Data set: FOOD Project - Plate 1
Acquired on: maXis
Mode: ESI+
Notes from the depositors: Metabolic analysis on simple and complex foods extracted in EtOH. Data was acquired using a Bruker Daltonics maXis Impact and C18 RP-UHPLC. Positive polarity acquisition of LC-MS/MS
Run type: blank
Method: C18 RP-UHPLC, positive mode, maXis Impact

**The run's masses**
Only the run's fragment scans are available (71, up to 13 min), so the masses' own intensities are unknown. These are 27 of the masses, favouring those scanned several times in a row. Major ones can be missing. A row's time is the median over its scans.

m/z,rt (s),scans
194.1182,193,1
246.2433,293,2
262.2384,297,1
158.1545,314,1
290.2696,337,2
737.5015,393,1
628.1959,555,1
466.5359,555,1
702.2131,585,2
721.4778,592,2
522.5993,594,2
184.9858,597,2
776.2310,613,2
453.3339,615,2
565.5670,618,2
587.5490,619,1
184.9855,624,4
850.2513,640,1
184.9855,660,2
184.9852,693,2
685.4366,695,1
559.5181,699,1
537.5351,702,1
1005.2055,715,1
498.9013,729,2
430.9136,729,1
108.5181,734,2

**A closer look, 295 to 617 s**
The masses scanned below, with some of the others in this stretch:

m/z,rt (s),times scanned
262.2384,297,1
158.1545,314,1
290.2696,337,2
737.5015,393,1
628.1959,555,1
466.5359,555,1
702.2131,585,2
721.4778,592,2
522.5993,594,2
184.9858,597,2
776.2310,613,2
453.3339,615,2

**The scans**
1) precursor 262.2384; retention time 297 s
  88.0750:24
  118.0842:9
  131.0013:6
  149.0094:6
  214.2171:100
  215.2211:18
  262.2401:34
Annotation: C14H32NO3+; most likely C14H31NO3 as [M+H]+. No structure assigned. (p = 0.81).
Structure candidates for C14H31NO3 [M+H]+, most likely first:
N,N-bis(2-hydroxyethyl)decan-1-amine oxide, CCCCCCCCCC[N+]([O-])(CCO)CCO, p=35%
not listed, p=65%
Peak assignments:
262.2401 C14H32NO3+ precursor
214.2171 C13H28NO+ (loss of CH4O2)
88.0750 C4H10NO+ (loss of C10H22O2)

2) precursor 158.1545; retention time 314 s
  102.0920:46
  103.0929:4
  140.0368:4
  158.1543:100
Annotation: Tentative composition C9H20NO+. (p = 0.85).
Peak assignments:
158.1543 C9H20NO+ precursor
102.0920 C5H12NO+ (loss of C4H8)

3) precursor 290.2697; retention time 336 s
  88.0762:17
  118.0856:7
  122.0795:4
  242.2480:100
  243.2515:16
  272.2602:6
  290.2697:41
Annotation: C16H36NO3+; most likely C16H35NO3 as [M+H]+. No structure assigned. (p = 0.81). Class: Organonitrogen compounds.
Structure candidates for C16H35NO3 [M+H]+, most likely first:
N,N-bis(2-hydroxyethyl)dodecan-1-amine oxide, CCCCCCCCCCCC[N+]([O-])(CCO)CCO, p=46%
not listed, p=54%
Peak assignments:
290.2697 C16H36NO3+ precursor
272.2602 C16H34NO2+ (loss of H2O)
242.2480 C15H32NO+ (loss of CH4O2)
118.0856 C5H12NO2+ (loss of C11H24O)
88.0762 C4H10NO+

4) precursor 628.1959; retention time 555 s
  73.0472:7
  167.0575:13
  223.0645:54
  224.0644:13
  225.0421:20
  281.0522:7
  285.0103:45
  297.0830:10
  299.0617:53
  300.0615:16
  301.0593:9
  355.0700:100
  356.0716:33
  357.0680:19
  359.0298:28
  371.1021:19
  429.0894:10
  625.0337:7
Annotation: Likely siloxane background ion. (p = 0.95)

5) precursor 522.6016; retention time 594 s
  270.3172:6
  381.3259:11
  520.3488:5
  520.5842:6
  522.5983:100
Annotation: Composition C36H76N+; not identified further. This scan alone may not settle the call.

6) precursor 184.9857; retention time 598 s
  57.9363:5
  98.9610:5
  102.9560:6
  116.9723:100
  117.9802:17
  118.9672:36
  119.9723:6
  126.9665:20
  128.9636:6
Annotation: Likely inorganic or metal-containing ion. (p = 0.80)

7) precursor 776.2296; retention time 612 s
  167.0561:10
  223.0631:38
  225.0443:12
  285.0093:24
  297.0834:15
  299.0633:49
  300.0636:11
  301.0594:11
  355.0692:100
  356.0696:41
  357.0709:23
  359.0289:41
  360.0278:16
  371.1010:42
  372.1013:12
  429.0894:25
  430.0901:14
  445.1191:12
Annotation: Likely siloxane background ion. (p = 0.95)

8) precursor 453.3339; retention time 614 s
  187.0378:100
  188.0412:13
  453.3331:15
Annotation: Tentative composition C28H46NaO3+. Another ion of the same compound would help confirm this. (p = 0.68).
Peak assignments:
453.3331 C28H46NaO3+ precursor
187.0378 C9H8NaO3+

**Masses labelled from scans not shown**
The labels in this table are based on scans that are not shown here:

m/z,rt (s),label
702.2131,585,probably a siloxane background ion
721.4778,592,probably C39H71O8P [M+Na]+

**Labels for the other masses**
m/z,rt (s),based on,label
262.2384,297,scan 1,probably C14H31NO3 [M+H]+
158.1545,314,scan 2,tentatively C9H20NO+
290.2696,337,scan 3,probably C16H35NO3 [M+H]+
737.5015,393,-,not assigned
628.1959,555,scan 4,probably a siloxane background ion
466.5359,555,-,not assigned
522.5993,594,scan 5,probably C36H76N+
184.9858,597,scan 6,probably an inorganic or metal-containing ion
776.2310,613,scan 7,probably a siloxane background ion
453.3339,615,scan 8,tentatively C28H46NaO3+